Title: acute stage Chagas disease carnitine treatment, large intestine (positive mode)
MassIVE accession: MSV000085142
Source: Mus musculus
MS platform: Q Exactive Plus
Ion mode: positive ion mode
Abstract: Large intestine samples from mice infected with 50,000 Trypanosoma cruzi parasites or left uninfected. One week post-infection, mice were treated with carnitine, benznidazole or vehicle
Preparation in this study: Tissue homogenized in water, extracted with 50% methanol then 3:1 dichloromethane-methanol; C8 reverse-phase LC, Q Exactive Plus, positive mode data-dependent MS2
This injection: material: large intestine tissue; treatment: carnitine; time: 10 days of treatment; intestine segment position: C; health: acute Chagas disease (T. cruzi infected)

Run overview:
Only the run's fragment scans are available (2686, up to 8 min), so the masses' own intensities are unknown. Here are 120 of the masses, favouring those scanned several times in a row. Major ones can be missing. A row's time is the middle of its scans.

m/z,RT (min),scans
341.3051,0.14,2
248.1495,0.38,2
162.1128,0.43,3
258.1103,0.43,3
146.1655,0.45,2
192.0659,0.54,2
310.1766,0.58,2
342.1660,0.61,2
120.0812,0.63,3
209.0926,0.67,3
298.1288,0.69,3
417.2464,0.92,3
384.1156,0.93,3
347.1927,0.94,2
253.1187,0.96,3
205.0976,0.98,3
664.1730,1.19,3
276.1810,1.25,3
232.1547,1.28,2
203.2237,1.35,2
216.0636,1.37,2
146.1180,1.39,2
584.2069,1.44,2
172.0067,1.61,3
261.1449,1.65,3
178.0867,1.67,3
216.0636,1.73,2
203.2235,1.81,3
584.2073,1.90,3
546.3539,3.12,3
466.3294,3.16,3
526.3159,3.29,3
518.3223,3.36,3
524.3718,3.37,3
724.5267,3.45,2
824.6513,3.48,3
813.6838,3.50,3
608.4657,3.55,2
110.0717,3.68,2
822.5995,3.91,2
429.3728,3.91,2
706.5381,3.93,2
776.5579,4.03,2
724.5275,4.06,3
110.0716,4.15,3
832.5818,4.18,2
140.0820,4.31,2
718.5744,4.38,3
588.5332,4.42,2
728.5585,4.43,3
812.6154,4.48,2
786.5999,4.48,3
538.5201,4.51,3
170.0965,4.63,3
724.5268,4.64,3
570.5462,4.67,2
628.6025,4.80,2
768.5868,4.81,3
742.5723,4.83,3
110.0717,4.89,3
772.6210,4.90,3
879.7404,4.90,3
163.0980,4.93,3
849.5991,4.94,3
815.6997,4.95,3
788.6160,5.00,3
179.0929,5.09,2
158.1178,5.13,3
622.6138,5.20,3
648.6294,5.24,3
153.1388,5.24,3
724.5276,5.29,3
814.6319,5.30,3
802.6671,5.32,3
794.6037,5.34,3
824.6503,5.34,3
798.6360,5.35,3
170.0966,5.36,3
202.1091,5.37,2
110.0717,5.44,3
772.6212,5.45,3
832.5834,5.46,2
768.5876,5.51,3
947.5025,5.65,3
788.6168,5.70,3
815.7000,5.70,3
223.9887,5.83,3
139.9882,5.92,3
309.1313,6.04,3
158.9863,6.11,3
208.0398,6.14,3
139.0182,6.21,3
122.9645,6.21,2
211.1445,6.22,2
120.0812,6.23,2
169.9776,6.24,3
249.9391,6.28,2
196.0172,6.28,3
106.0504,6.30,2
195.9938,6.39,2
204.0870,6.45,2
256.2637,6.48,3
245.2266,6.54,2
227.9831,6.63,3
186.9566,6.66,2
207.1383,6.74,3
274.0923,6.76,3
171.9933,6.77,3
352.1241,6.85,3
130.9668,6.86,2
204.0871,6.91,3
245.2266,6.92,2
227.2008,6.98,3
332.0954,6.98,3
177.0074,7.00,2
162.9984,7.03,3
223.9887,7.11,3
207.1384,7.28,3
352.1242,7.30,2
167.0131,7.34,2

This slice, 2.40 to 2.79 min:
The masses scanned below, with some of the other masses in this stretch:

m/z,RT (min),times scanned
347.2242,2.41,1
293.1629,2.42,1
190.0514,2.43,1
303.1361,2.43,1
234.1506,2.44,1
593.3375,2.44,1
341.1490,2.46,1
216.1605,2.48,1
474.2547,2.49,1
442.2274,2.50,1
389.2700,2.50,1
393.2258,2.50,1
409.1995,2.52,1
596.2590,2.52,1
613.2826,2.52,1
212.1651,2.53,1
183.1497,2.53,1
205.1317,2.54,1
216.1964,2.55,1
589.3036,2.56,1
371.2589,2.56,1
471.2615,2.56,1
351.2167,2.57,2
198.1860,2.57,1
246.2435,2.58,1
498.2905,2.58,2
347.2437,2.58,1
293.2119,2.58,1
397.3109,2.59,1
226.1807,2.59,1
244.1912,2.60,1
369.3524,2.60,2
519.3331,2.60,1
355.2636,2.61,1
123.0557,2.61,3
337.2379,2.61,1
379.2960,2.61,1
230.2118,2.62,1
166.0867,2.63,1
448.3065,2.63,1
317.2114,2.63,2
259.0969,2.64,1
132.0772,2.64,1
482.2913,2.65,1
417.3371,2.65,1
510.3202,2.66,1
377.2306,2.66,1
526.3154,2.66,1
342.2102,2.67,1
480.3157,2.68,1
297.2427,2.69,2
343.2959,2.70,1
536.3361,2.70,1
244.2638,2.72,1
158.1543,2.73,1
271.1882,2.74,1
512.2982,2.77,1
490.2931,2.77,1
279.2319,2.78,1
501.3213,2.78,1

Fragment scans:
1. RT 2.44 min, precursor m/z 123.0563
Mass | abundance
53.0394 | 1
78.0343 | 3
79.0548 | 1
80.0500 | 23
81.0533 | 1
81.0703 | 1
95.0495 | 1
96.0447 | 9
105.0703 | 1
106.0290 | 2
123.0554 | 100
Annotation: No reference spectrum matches. Formula: undetermined. Mass differences fit HCN to 96.0447, HNCO to 80.0500, CH3NO to 78.0343. Low-mass fragments fit 96.0447 C5H6NO+, 80.0500 C5H6N+, 78.0343 C5H4N+.

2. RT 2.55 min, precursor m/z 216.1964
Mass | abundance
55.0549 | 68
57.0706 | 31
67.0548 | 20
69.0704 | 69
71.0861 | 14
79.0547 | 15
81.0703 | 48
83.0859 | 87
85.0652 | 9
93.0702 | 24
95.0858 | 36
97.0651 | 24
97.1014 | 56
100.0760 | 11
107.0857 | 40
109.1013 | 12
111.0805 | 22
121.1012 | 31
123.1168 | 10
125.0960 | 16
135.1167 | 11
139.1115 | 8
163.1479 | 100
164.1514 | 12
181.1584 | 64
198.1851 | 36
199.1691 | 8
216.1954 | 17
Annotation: The ion is C12H26NO2+. Estimated probability 1.00. Likely class: Fatty Acyls.
Peak formulas, by exact mass: m/z 55.0549 C4H7+ loss of C8H19NO2; m/z 57.0706 C4H9+ loss of C8H17NO2; m/z 67.0548 C5H7+; m/z 69.0704 C5H9+ loss of C7H17NO2; m/z 71.0861 C5H11+ loss of C7H15NO2; m/z 79.0547 C6H7+; m/z 81.0703 C6H9+; m/z 83.0859 C6H11+ loss of C6H15NO2; m/z 85.0652 C5H9O+ loss of C7H17NO; m/z 93.0702 C7H9+; m/z 95.0858 C7H11+; m/z 97.0651 C6H9O+; m/z 97.1014 C7H13+ loss of C5H13NO2; m/z 100.0760 C5H10NO+ loss of C7H16O; m/z 107.0857 C8H11+; m/z 109.1013 C8H13+; m/z 111.0805 C7H11O+; m/z 121.1012 C9H13+; m/z 123.1168 C9H15+; m/z 135.1167 C10H15+; m/z 139.1115 C9H15O+; m/z 163.1479 C12H19+ loss of 2 H2O + NH3; m/z 181.1584 C12H21O+ loss of H2O + NH3; m/z 198.1851 C12H24NO+ loss of H2O; m/z 199.1691 C12H23O2+ loss of NH3; m/z 216.1954 C12H26NO2+ (precursor)

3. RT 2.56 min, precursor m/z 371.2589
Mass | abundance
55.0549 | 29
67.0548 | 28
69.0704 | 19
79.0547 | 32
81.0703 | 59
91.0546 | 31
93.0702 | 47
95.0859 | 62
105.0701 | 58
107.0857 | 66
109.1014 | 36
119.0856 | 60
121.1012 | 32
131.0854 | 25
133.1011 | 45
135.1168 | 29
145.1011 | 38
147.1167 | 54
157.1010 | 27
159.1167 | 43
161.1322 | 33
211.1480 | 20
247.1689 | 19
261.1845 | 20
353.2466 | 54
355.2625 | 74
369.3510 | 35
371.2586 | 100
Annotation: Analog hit: cholic acid | CC(CCC(=O)O)C1CCC2C3C(O)CC4CC(O)CCC4(C)C3CC(O)C12C | [M+H-2H2O]+ | delta -2.0157 | -H2. Ion formula C24H35O3+. The formula is firmer than the structure.
Peak formulas, by exact mass: m/z 55.0549 C4H7+; m/z 67.0548 C5H7+; m/z 69.0704 C5H9+; m/z 79.0547 C6H7+; m/z 81.0703 C6H9+; m/z 91.0546 C7H7+; m/z 93.0702 C7H9+; m/z 95.0859 C7H11+; m/z 105.0701 C8H9+; m/z 107.0857 C8H11+; m/z 109.1014 C8H13+; m/z 119.0856 C9H11+; m/z 121.1012 C9H13+; m/z 131.0854 C10H11+; m/z 133.1011 C10H13+; m/z 135.1168 C10H15+; m/z 145.1011 C11H13+; m/z 147.1167 C11H15+; m/z 157.1010 C12H13+; m/z 159.1167 C12H15+; m/z 161.1322 C12H17+; m/z 211.1480 C16H19+ loss of C8H16O3; m/z 371.2586 C24H35O3+ (precursor)

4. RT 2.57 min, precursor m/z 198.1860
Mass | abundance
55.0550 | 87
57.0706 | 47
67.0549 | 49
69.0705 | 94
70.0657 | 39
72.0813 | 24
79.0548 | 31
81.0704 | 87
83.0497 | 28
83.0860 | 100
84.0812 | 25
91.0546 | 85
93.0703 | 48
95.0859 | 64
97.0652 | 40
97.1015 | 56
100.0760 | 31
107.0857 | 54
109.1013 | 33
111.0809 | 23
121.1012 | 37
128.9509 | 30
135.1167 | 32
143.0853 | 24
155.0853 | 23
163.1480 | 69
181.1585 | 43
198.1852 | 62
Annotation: The ion is C12H24NO+. Estimated probability 1.00.
Peak formulas, by exact mass: m/z 55.0550 C4H7+ loss of C8H17NO; m/z 57.0706 C4H9+ loss of C8H15NO; m/z 67.0549 C5H7+ loss of C7H17NO; m/z 69.0705 C5H9+ loss of C7H15NO; m/z 70.0657 C4H8N+ loss of C8H16O; m/z 72.0813 C4H10N+ loss of C8H14O; m/z 79.0548 C6H7+; m/z 81.0704 C6H9+ loss of C6H15NO; m/z 83.0497 C5H7O+ loss of C7H17N; m/z 83.0860 C6H11+ loss of C6H13NO; m/z 84.0812 C5H10N+ loss of C7H14O; m/z 91.0546 C7H7+; m/z 93.0703 C7H9+; m/z 95.0859 C7H11+ loss of C5H13NO; m/z 97.0652 C6H9O+ loss of C6H15N; m/z 97.1015 C7H13+ loss of C5H11NO; m/z 100.0760 C5H10NO+ loss of C7H14; m/z 107.0857 C8H11+; m/z 109.1013 C8H13+ loss of C4H11NO; m/z 111.0809 C7H11O+ loss of C5H13N; m/z 121.1012 C9H13+; m/z 135.1167 C10H15+; m/z 163.1480 C12H19+ loss of H2O + NH3; m/z 181.1585 C12H21O+ loss of NH3; m/z 198.1852 C12H24NO+ (precursor)

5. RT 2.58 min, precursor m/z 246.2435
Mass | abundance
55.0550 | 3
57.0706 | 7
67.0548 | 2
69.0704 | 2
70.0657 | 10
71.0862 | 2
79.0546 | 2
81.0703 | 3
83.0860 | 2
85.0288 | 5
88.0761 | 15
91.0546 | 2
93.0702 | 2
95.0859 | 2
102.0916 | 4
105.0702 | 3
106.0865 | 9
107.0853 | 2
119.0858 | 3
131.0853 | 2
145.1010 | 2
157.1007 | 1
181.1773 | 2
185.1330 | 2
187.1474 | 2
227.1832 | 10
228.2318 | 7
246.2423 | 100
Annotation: The ion is C14H32NO2+. Estimated probability 0.99.
Peak formulas, by exact mass: m/z 55.0550 C4H7+; m/z 57.0706 C4H9+ loss of C10H23NO2; m/z 67.0548 C5H7+; m/z 69.0704 C5H9+; m/z 71.0862 C5H11+ loss of C9H21NO2; m/z 79.0546 C6H7+; m/z 81.0703 C6H9+; m/z 83.0860 C6H11+; m/z 93.0702 C7H9+; m/z 95.0859 C7H11+; m/z 107.0853 C8H11+; m/z 228.2318 C14H30NO+ loss of H2O; m/z 246.2423 C14H32NO2+ (precursor)

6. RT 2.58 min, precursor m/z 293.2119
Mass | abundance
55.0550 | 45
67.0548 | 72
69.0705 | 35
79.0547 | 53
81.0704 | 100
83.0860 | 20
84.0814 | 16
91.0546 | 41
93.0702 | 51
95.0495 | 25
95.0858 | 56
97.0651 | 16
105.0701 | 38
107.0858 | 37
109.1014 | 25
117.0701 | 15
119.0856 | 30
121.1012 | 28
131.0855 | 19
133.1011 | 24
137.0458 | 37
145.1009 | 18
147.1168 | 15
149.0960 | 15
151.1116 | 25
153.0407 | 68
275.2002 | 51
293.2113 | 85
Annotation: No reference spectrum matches. Formula: undetermined. Low-mass fragments fit 147.1168 C11H15+, 145.1009 C11H13+, 133.1011 C10H13+, 131.0855 C10H11+, 121.1012 C9H13+, 119.0856 C9H11+, 117.0701 C9H9+, 109.1014 C8H13+, 107.0858 C8H11+, 105.0701 C8H9+, 97.0651 C6H9O+, 95.0858 C7H11+, 95.0495 C6H7O+, 93.0702 C7H9+, 91.0546 C7H7+, 84.0814 C5H10N+, 83.0860 C6H11+, 81.0704 C6H9+, 79.0547 C6H7+, 69.0705 C5H9+, 67.0548 C5H7+, 55.0550 C4H7+.

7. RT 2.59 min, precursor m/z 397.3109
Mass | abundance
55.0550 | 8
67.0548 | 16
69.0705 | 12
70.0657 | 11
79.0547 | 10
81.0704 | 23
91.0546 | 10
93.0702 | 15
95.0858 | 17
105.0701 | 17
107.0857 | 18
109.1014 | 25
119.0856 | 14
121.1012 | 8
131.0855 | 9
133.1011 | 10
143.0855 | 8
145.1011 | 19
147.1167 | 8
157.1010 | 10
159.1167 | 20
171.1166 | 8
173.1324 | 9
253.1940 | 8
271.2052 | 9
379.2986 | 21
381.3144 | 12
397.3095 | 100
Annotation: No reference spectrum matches. Formula: undetermined. Low-mass fragments fit 173.1324 C13H17+, 171.1166 C13H15+, 159.1167 C12H15+, 157.1010 C12H13+, 147.1167 C11H15+, 145.1011 C11H13+, 143.0855 C11H11+, 133.1011 C10H13+, 131.0855 C10H11+, 121.1012 C9H13+, 119.0856 C9H11+, 109.1014 C8H13+, 107.0857 C8H11+, 105.0701 C8H9+, 95.0858 C7H11+, 93.0702 C7H9+, 91.0546 C7H7+, 81.0704 C6H9+, 79.0547 C6H7+, 70.0657 C4H8N+, 69.0705 C5H9+, 67.0548 C5H7+, 55.0550 C4H7+.

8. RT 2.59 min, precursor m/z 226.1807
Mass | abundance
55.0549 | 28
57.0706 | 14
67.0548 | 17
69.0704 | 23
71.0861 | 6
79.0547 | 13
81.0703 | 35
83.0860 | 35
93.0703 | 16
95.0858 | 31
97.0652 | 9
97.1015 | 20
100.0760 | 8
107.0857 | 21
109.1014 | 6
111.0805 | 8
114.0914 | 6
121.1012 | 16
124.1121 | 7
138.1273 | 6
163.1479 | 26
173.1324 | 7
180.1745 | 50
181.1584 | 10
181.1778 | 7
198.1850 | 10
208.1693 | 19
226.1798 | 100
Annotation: The ion is C13H24NO2+. Estimated probability 1.00.
Peak formulas, by exact mass: m/z 55.0549 C4H7+ loss of C9H17NO2; m/z 57.0706 C4H9+ loss of C9H15NO2; m/z 67.0548 C5H7+ loss of C8H17NO2; m/z 69.0704 C5H9+ loss of C8H15NO2; m/z 71.0861 C5H11+ loss of C8H13NO2; m/z 79.0547 C6H7+ loss of C7H17NO2; m/z 81.0703 C6H9+ loss of C7H15NO2; m/z 83.0860 C6H11+ loss of C7H13NO2; m/z 93.0703 C7H9+ loss of C6H15NO2; m/z 95.0858 C7H11+ loss of C6H13NO2; m/z 97.0652 C6H9O+ loss of C7H15NO; m/z 97.1015 C7H13+ loss of C6H11NO2; m/z 100.0760 C5H10NO+ loss of C8H14O; m/z 107.0857 C8H11+ loss of C5H13NO2; m/z 109.1014 C8H13+ loss of C5H11NO2; m/z 111.0805 C7H11O+ loss of C6H13NO; m/z 114.0914 C6H12NO+ loss of C7H12O; m/z 121.1012 C9H13+ loss of C4H11NO2; m/z 124.1121 C8H14N+ loss of C5H10O2; m/z 138.1273 C9H16N+ loss of C4H8O2; m/z 163.1479 C12H19+ loss of CH5NO2; m/z 173.1324 C13H17+ loss of 2 H2O + NH3; m/z 180.1745 C12H22N+ loss of CH2O2; m/z 181.1584 C12H21O+ loss of CH3NO; m/z 198.1850 C12H24NO+ loss of CO; m/z 208.1693 C13H22NO+ loss of H2O; m/z 226.1798 C13H24NO2+ (precursor)

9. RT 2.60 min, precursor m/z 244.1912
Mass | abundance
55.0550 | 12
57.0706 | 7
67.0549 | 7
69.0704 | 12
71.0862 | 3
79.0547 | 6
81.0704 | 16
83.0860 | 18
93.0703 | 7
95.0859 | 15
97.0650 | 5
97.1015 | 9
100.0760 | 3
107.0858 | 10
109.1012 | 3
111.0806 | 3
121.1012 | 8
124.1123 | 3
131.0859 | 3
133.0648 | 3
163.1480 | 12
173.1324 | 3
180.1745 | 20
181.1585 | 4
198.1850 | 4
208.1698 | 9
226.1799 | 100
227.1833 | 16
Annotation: Likely formula C13H25NO3 ([M+H]+, ion C13H26NO3+). Estimated probability 0.97.
Peak formulas, by exact mass: m/z 55.0550 C4H7+ loss of C9H19NO3; m/z 57.0706 C4H9+ loss of C9H17NO3; m/z 67.0549 C5H7+ loss of C8H19NO3; m/z 69.0704 C5H9+ loss of C8H17NO3; m/z 79.0547 C6H7+; m/z 81.0704 C6H9+ loss of C7H17NO3; m/z 83.0860 C6H11+ loss of C7H15NO3; m/z 93.0703 C7H9+; m/z 95.0859 C7H11+ loss of C6H15NO3; m/z 97.0650 C6H9O+ loss of C7H17NO2; m/z 97.1015 C7H13+ loss of C6H13NO3; m/z 107.0858 C8H11+; m/z 121.1012 C9H13+; m/z 163.1480 C12H19+; m/z 180.1745 C12H22N+ loss of CH2O2 + H2O; m/z 181.1585 C12H21O+ loss of CH5NO2; m/z 198.1850 C12H24NO+ loss of CH2O2; m/z 208.1698 C13H22NO+ loss of 2 H2O; m/z 226.1799 C13H24NO2+ loss of H2O
Possible structures for C13H25NO3 [M+H]+ (probability): 13-amino-13-oxotridecanoic acid, NC(=O)CCCCCCCCCCCC(=O)O (in silico): 0.21; something else: 0.79

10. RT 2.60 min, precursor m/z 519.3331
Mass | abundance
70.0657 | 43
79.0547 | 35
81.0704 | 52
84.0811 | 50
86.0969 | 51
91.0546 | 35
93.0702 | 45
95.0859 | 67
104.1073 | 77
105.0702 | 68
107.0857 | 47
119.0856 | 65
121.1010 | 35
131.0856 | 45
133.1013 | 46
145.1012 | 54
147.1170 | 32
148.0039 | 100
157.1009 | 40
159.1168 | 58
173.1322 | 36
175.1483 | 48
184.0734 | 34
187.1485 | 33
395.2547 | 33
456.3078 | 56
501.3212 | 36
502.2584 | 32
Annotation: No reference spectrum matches. Tentative formulas, best first: C31H43N4O3+ 0.33. Low-mass fragments fit 173.1322 C13H17+, 159.1168 C12H15+, 157.1009 C12H13+, 147.1170 C11H15+, 145.1012 C11H13+, 133.1013 C10H13+, 131.0856 C10H11+, 121.1010 C9H13+, 119.0856 C9H11+, 107.0857 C8H11+, 105.0702 C8H9+, 104.1073 C5H14NO+, 95.0859 C7H11+, 93.0702 C7H9+, 91.0546 C7H7+, 86.0969 C5H12N+, 84.0811 C5H10N+, 81.0704 C6H9+, 79.0547 C6H7+, 70.0657 C4H8N+.

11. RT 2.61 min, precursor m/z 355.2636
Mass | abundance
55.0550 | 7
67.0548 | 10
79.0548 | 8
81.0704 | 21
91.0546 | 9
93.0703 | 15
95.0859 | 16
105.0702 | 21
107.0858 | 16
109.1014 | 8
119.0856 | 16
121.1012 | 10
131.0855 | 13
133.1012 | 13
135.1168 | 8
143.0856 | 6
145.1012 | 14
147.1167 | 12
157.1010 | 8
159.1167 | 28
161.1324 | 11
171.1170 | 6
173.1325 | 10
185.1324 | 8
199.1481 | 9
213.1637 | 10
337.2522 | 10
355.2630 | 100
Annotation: The ion is C24H35O2+. Estimated probability 1.00.
Peak formulas, by exact mass: m/z 55.0550 C4H7+; m/z 67.0548 C5H7+; m/z 79.0548 C6H7+; m/z 81.0704 C6H9+; m/z 91.0546 C7H7+; m/z 93.0703 C7H9+; m/z 95.0859 C7H11+; m/z 105.0702 C8H9+; m/z 107.0858 C8H11+; m/z 109.1014 C8H13+; m/z 119.0856 C9H11+; m/z 121.1012 C9H13+; m/z 131.0855 C10H11+; m/z 133.1012 C10H13+; m/z 135.1168 C10H15+; m/z 143.0856 C11H11+; m/z 145.1012 C11H13+; m/z 147.1167 C11H15+; m/z 157.1010 C12H13+ loss of C12H22O2; m/z 159.1167 C12H15+ loss of C12H20O2; m/z 161.1324 C12H17+ loss of C12H18O2; m/z 171.1170 C13H15+ loss of C11H20O2; m/z 173.1325 C13H17+ loss of C11H18O2; m/z 185.1324 C14H17+ loss of C10H18O2; m/z 199.1481 C15H19+ loss of C9H16O2; m/z 213.1637 C16H21+ loss of C8H14O2; m/z 337.2522 C24H33O+ loss of H2O; m/z 355.2630 C24H35O2+ (precursor)

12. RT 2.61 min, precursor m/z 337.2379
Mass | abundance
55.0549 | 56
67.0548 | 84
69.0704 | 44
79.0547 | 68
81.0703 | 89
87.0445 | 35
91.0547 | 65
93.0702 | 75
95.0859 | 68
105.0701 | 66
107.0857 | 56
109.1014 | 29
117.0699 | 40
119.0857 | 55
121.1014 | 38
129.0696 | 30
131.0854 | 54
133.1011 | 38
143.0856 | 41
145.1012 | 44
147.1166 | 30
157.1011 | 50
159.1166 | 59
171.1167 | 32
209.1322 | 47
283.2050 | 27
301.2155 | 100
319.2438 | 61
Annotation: The ion is C20H33O4+. Estimated probability 1.00.
Peak formulas, by exact mass: m/z 55.0549 C4H7+; m/z 67.0548 C5H7+; m/z 69.0704 C5H9+; m/z 79.0547 C6H7+; m/z 81.0703 C6H9+; m/z 87.0445 C4H7O2+; m/z 91.0547 C7H7+; m/z 93.0702 C7H9+; m/z 95.0859 C7H11+; m/z 105.0701 C8H9+; m/z 107.0857 C8H11+; m/z 109.1014 C8H13+; m/z 117.0699 C9H9+; m/z 119.0857 C9H11+; m/z 121.1014 C9H13+; m/z 129.0696 C10H9+; m/z 131.0854 C10H11+; m/z 133.1011 C10H13+; m/z 143.0856 C11H11+; m/z 145.1012 C11H13+ loss of C9H20O4; m/z 147.1166 C11H15+ loss of C9H18O4; m/z 157.1011 C12H13+; m/z 159.1166 C12H15+ loss of C8H18O4; m/z 171.1167 C13H15+; m/z 283.2050 C20H27O+ loss of 3 H2O; m/z 301.2155 C20H29O2+ loss of 2 H2O

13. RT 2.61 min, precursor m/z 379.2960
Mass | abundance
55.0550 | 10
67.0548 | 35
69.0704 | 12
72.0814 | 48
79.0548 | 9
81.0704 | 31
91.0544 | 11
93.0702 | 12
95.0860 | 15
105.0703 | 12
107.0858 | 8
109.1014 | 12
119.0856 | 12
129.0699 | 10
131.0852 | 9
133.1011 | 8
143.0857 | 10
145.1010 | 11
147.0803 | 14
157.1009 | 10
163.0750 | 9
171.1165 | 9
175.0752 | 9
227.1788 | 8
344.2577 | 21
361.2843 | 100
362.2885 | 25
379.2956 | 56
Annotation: Best ion formula, uncertain: C22H39N2O3+. Estimated probability 0.78.
Peak formulas, by exact mass: m/z 55.0550 C4H7+; m/z 67.0548 C5H7+; m/z 69.0704 C5H9+; m/z 72.0814 C4H10N+; m/z 79.0548 C6H7+; m/z 81.0704 C6H9+; m/z 91.0544 C7H7+; m/z 93.0702 C7H9+; m/z 95.0860 C7H11+; m/z 105.0703 C8H9+; m/z 107.0858 C8H11+; m/z 109.1014 C8H13+; m/z 119.0856 C9H11+; m/z 129.0699 C10H9+; m/z 131.0852 C10H11+; m/z 133.1011 C10H13+; m/z 143.0857 C11H11+; m/z 145.1010 C11H13+; m/z 147.0803 C10H11O+; m/z 157.1009 C12H13+; m/z 163.0750 C10H11O2+; m/z 171.1165 C13H15+; m/z 175.0752 C11H11O2+; m/z 344.2577 C22H34NO2+ loss of H2O + NH3; m/z 361.2843 C22H37N2O2+ loss of H2O; m/z 379.2956 C22H39N2O3+ (precursor)

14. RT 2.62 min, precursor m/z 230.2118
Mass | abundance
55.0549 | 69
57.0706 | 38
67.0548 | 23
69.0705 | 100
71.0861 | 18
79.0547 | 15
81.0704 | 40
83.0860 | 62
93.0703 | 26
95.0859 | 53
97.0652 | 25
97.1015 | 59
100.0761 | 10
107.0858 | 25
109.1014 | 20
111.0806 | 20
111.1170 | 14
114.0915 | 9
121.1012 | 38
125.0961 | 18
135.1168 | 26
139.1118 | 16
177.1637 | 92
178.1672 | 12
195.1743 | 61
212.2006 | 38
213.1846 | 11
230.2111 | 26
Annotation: Likely formula C13H27NO2 ([M+H]+, ion C13H28NO2+). Estimated probability 0.82.
Peak formulas, by exact mass: m/z 55.0549 C4H7+ loss of C9H21NO2; m/z 57.0706 C4H9+ loss of C9H19NO2; m/z 67.0548 C5H7+; m/z 69.0705 C5H9+ loss of C8H19NO2; m/z 71.0861 C5H11+ loss of C8H17NO2; m/z 79.0547 C6H7+; m/z 81.0704 C6H9+; m/z 83.0860 C6H11+ loss of C7H17NO2; m/z 93.0703 C7H9+; m/z 95.0859 C7H11+; m/z 97.0652 C6H9O+; m/z 97.1015 C7H13+ loss of C6H15NO2; m/z 100.0761 C5H10NO+ loss of C8H18O; m/z 107.0858 C8H11+; m/z 109.1014 C8H13+; m/z 111.0806 C7H11O+; m/z 111.1170 C8H15+ loss of C5H13NO2; m/z 114.0915 C6H12NO+ loss of C7H16O; m/z 121.1012 C9H13+; m/z 125.0961 C8H13O+; m/z 135.1168 C10H15+; m/z 177.1637 C13H21+ loss of 2 H2O + NH3; m/z 195.1743 C13H23O+ loss of H2O + NH3; m/z 212.2006 C13H26NO+ loss of H2O; m/z 213.1846 C13H25O2+ loss of NH3; m/z 230.2111 C13H28NO2+ (precursor)
Possible structures for C13H27NO2 [M+H]+ (probability): NC(=O)CCCCCCCCCCCCO (in silico): 0.07; 13-amino-tridecanoic acid, NCCCCCCCCCCCCC(=O)O: 0.05; 12-aminotridecanoic acid, CC(N)CCCCCCCCCCC(=O)O: 0.05; something else: 0.83

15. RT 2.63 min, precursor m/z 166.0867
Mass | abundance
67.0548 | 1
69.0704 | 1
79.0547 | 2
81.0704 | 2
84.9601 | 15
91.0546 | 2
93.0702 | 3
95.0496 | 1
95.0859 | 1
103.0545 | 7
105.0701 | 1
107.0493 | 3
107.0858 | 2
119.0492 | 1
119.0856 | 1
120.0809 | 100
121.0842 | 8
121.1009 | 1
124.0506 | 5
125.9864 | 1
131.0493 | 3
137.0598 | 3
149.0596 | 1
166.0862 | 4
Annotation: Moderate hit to Phenylalanine, C(N)(Cc1ccccc1)C(=O)O; C9H11NO2 as [M+H]+. The formula is firmer than the structure.
Peak formulas, by exact mass: m/z 79.0547 C6H7+ loss of C3H5NO2; m/z 91.0546 C7H7+ loss of C2H5NO2; m/z 93.0702 C7H9+ loss of C2H3NO2; m/z 103.0545 C8H7+ loss of CH5NO2; m/z 107.0493 C7H7O+ loss of C2H5NO; m/z 120.0809 C8H10N+ loss of CH2O2; m/z 131.0493 C9H7O+ loss of H2O + NH3; m/z 166.0862 C9H12NO2+ (precursor)

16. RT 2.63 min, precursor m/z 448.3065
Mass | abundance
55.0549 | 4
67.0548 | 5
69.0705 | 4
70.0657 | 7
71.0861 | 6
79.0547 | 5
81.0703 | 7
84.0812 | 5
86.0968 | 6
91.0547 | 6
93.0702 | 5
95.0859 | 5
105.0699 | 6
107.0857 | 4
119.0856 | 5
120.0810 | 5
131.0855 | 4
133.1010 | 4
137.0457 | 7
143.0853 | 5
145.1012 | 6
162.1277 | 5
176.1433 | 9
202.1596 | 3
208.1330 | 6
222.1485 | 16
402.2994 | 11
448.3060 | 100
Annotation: The ion is C26H42NO5+. This ion alone may not settle the call. Estimated probability 0.90.
Peak formulas, by exact mass: m/z 55.0549 C4H7+; m/z 67.0548 C5H7+; m/z 69.0705 C5H9+; m/z 70.0657 C4H8N+; m/z 71.0861 C5H11+; m/z 79.0547 C6H7+; m/z 81.0703 C6H9+; m/z 84.0812 C5H10N+; m/z 86.0968 C5H12N+; m/z 91.0547 C7H7+; m/z 93.0702 C7H9+; m/z 95.0859 C7H11+; m/z 105.0699 C8H9+; m/z 107.0857 C8H11+; m/z 119.0856 C9H11+; m/z 120.0810 C8H10N+; m/z 131.0855 C10H11+; m/z 133.1010 C10H13+; m/z 137.0457 C4H9O5+; m/z 143.0853 C11H11+; m/z 145.1012 C11H13+; m/z 162.1277 C11H16N+; m/z 176.1433 C12H18N+; m/z 202.1596 C14H20N+; m/z 208.1330 C12H18NO2+; m/z 222.1485 C13H20NO2+; m/z 402.2994 C25H40NO3+ loss of CH2O2; m/z 448.3060 C26H42NO5+ (precursor)

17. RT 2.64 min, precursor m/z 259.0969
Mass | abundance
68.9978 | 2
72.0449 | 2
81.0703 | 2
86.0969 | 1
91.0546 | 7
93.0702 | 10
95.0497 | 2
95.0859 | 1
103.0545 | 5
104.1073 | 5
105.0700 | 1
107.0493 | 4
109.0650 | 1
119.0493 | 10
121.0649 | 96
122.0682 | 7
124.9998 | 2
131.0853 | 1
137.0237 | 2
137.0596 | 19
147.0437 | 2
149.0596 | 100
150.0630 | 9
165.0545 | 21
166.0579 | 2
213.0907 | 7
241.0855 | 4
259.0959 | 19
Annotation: Best structure, with high confidence: O-Desmethylangolensin, CC(C(=O)c1ccc(O)cc1O)c1ccc(O)cc1 (C15H14O4, [M+H]+). Estimated probability 0.96.
Peak formulas, by exact mass: m/z 91.0546 C7H7+ benzyl/tropylium; m/z 93.0702 C7H9+ loss of C8H6O4; m/z 103.0545 C8H7+ loss of C7H8O4; m/z 119.0493 C8H7O+ loss of C7H8O3; m/z 121.0649 C8H9O+ from *C(C)c1ccc(O)cc1; m/z 137.0596 C8H9O2+ loss of C7H6O2; m/z 149.0596 C9H9O2+ from *C(=O)C(C)c1ccc(O)cc1; m/z 165.0545 C9H9O3+ from *C(C)C(=O)c1ccc(O)cc1O; m/z 213.0907 C14H13O2+ loss of CH2O2; m/z 259.0959 C15H15O4+ (precursor)
Possible structures for C15H14O4 [M+H]+ (probability): O-Desmethylangolensin, CC(C(=O)c1ccc(O)cc1O)c1ccc(O)cc1: 0.96; something else: 0.04

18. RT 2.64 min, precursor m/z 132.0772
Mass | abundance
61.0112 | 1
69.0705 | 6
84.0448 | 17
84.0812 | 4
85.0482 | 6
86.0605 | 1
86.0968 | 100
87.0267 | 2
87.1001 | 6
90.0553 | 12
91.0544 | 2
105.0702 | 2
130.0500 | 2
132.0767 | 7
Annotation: The ion is C4H10N3O2+. Much of the strong signal is not assigned to this ion.

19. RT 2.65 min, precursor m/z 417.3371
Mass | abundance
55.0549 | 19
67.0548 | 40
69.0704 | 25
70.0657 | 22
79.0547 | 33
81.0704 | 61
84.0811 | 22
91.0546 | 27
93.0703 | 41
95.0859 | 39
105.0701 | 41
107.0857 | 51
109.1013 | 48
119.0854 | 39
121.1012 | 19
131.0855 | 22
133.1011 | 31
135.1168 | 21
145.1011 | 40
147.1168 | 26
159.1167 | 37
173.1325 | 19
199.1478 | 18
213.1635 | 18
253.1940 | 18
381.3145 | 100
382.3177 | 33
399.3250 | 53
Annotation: The ion is best explained as C27H45O3+.
Peak formulas, by exact mass: m/z 55.0549 C4H7+; m/z 67.0548 C5H7+; m/z 69.0704 C5H9+; m/z 79.0547 C6H7+; m/z 81.0704 C6H9+; m/z 91.0546 C7H7+; m/z 93.0703 C7H9+; m/z 95.0859 C7H11+; m/z 105.0701 C8H9+; m/z 107.0857 C8H11+; m/z 109.1013 C8H13+; m/z 119.0854 C9H11+; m/z 121.1012 C9H13+; m/z 131.0855 C10H11+; m/z 133.1011 C10H13+; m/z 135.1168 C10H15+; m/z 145.1011 C11H13+; m/z 147.1168 C11H15+; m/z 159.1167 C12H15+; m/z 173.1325 C13H17+; m/z 199.1478 C15H19+; m/z 213.1635 C16H21+; m/z 381.3145 C27H41O+ loss of 2 H2O; m/z 399.3250 C27H43O2+ loss of H2O

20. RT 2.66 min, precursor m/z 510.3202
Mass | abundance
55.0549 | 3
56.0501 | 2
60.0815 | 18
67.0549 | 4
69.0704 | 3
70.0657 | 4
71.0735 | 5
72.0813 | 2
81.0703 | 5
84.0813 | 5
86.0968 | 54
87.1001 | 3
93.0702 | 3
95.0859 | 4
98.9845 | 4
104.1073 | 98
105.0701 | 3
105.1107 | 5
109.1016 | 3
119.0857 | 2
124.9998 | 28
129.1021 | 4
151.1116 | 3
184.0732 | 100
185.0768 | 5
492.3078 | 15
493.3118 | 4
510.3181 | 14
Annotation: A weak lead: LPC 16:1;O, C24H48NO8P, [M+H]+. Estimated probability 0.96.
Peak formulas, by exact mass: m/z 60.0815 C3H10N+; m/z 67.0549 C5H7+; m/z 70.0657 C4H8N+; m/z 81.0703 C6H9+; m/z 84.0813 C5H10N+; m/z 86.0968 C5H12N+; m/z 95.0859 C7H11+; m/z 104.1073 C5H14NO+; m/z 124.9998 C2H6O4P+; m/z 184.0732 C5H15NO4P+; m/z 492.3078 C24H47NO7P+ loss of H2O; m/z 510.3181 C24H49NO8P+ (precursor)

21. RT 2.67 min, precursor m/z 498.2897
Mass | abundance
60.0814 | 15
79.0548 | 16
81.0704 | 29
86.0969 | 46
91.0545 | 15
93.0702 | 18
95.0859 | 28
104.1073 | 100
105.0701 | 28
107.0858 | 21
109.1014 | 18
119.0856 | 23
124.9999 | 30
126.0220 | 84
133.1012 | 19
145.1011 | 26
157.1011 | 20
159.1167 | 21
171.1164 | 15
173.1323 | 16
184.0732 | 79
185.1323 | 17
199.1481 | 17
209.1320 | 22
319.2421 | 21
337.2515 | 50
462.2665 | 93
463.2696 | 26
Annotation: Level 4: C26H44NO6S+.
Peak formulas, by exact mass: m/z 60.0814 C3H10N+; m/z 79.0548 C6H7+; m/z 81.0704 C6H9+; m/z 86.0969 C5H12N+; m/z 91.0545 C7H7+; m/z 93.0702 C7H9+; m/z 95.0859 C7H11+; m/z 104.1073 C5H14NO+; m/z 105.0701 C8H9+; m/z 107.0858 C8H11+; m/z 109.1014 C8H13+; m/z 119.0856 C9H11+; m/z 126.0220 C2H8NO3S+; m/z 133.1012 C10H13+; m/z 145.1011 C11H13+; m/z 157.1011 C12H13+; m/z 159.1167 C12H15+; m/z 171.1164 C13H15+; m/z 173.1323 C13H17+; m/z 185.1323 C14H17+; m/z 199.1481 C15H19+; m/z 209.1320 C16H17+; m/z 319.2421 C24H31+; m/z 337.2515 C24H33O+; m/z 462.2665 C26H40NO4S+ loss of 2 H2O

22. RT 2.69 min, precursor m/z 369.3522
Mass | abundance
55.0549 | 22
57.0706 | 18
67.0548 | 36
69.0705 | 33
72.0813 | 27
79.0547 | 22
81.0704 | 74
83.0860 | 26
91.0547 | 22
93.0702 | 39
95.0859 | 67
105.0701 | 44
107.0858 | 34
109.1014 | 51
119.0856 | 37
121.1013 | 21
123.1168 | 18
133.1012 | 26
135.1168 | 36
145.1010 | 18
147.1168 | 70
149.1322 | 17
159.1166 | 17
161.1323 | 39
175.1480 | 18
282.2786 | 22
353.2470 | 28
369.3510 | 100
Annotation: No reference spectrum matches. Formula: undetermined. Low-mass fragments fit 161.1323 C12H17+, 159.1166 C12H15+, 149.1322 C11H17+, 147.1168 C11H15+, 145.1010 C11H13+, 135.1168 C10H15+, 133.1012 C10H13+, 123.1168 C9H15+, 121.1013 C9H13+, 119.0856 C9H11+, 109.1014 C8H13+, 107.0858 C8H11+, 105.0701 C8H9+, 95.0859 C7H11+, 93.0702 C7H9+, 91.0547 C7H7+, 83.0860 C6H11+, 81.0704 C6H9+, 79.0547 C6H7+, 72.0813 C4H10N+, 69.0705 C5H9+, 67.0548 C5H7+, 57.0706 C4H9+, 55.0549 C4H7+.

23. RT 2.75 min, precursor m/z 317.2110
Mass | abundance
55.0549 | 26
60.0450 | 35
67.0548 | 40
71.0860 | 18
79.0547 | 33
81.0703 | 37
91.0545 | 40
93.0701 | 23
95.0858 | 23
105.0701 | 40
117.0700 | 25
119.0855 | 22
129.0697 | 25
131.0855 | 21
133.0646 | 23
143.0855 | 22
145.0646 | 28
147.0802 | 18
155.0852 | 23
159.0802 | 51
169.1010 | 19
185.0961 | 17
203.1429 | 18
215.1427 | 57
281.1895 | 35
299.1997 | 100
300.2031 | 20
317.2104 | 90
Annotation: The ion is C20H29O3+. Estimated probability 1.00.
Peak formulas, by exact mass: m/z 55.0549 C4H7+; m/z 67.0548 C5H7+; m/z 71.0860 C5H11+; m/z 79.0547 C6H7+; m/z 81.0703 C6H9+; m/z 91.0545 C7H7+; m/z 93.0701 C7H9+; m/z 95.0858 C7H11+; m/z 105.0701 C8H9+; m/z 117.0700 C9H9+; m/z 119.0855 C9H11+ loss of C11H18O3; m/z 129.0697 C10H9+ loss of C10H20O3; m/z 131.0855 C10H11+ loss of C10H18O3; m/z 133.0646 C9H9O+ loss of C11H20O2; m/z 143.0855 C11H11+ loss of C9H18O3; m/z 145.0646 C10H9O+ loss of C10H20O2; m/z 147.0802 C10H11O+ loss of C10H18O2; m/z 155.0852 C12H11+ loss of C8H18O3; m/z 159.0802 C11H11O+ loss of C9H18O2; m/z 169.1010 C13H13+ loss of C7H16O3; m/z 185.0961 C13H13O+ loss of C7H16O2; m/z 203.1429 C14H19O+ loss of C6H10O2; m/z 215.1427 C15H19O+ loss of C5H10O2; m/z 281.1895 C20H25O+ loss of 2 H2O; m/z 299.1997 C20H27O2+ loss of H2O; m/z 317.2104 C20H29O3+ (precursor)

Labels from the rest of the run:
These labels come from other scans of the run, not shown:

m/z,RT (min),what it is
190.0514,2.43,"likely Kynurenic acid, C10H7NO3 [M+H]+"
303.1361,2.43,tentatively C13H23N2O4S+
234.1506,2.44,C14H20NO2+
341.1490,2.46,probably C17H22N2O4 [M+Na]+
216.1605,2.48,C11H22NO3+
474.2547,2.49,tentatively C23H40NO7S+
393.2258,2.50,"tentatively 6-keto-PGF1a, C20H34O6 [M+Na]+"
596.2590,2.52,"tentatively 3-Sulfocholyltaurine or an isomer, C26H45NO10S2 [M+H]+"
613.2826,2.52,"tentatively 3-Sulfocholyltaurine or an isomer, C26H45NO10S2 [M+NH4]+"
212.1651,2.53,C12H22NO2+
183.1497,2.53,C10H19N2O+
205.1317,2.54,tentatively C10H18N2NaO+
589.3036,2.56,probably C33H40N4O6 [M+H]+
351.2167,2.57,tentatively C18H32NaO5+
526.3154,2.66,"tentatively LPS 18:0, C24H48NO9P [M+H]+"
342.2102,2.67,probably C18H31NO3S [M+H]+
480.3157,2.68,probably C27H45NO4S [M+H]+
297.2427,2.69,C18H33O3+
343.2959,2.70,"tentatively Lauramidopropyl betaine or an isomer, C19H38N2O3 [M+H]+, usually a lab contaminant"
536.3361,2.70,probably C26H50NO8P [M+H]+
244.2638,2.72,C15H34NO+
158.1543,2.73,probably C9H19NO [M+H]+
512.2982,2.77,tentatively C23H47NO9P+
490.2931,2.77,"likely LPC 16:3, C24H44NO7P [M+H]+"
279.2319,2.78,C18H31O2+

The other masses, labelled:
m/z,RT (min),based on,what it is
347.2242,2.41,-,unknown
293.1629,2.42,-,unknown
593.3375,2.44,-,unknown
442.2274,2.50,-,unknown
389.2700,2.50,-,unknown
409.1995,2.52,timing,probably [M+K]+ of the molecule that gives 393.2258 (tentatively 6-keto-PGF1a)
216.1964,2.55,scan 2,C12H26NO2+
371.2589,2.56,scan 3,C24H35O3+
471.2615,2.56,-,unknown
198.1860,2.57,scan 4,C12H24NO+
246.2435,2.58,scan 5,C14H32NO2+
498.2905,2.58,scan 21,C26H44NO6S+
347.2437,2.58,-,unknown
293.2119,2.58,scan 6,unknown
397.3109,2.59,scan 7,unknown
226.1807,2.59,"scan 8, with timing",probably [M+H-H2O]+ of the molecule that gives 244.1912 (C13H25NO3)
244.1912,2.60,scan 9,probably C13H25NO3 [M+H]+
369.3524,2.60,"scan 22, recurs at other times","unknown (perhaps background, or a peak's tail)"
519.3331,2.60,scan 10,unknown
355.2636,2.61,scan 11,C24H35O2+
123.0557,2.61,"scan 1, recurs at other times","unknown (perhaps background, or a peak's tail)"
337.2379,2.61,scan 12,C20H33O4+
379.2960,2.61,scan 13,tentatively C22H39N2O3+
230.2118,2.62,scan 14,probably C13H27NO2 [M+H]+
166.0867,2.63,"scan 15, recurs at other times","tentatively Phenylalanine or an isomer, C9H11NO2 [M+H]+ (perhaps background, or a peak's tail)"
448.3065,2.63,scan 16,probably C26H42NO5+
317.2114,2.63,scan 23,C20H29O3+
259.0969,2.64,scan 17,"O-Desmethylangolensin, C15H14O4 [M+H]+"
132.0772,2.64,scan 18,probably C4H10N3O2+ (the spectrum may be mixed)
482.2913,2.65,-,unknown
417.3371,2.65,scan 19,C27H45O3+
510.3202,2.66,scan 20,"tentatively LPC 16:1;O, C24H48NO8P [M+H]+"
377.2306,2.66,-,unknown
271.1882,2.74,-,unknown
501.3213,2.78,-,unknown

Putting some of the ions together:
- At 2.50 min, 2 masses probably come from one molecule, tentatively 6-keto-PGF1a (C20H34O6): 393.2258 [M+Na]+ and 409.1995 [M+K]+.
- At 2.60 min, 2 masses probably come from one molecule, C13H25NO3: 244.1912 [M+H]+ and 226.1807 [M+H-H2O]+.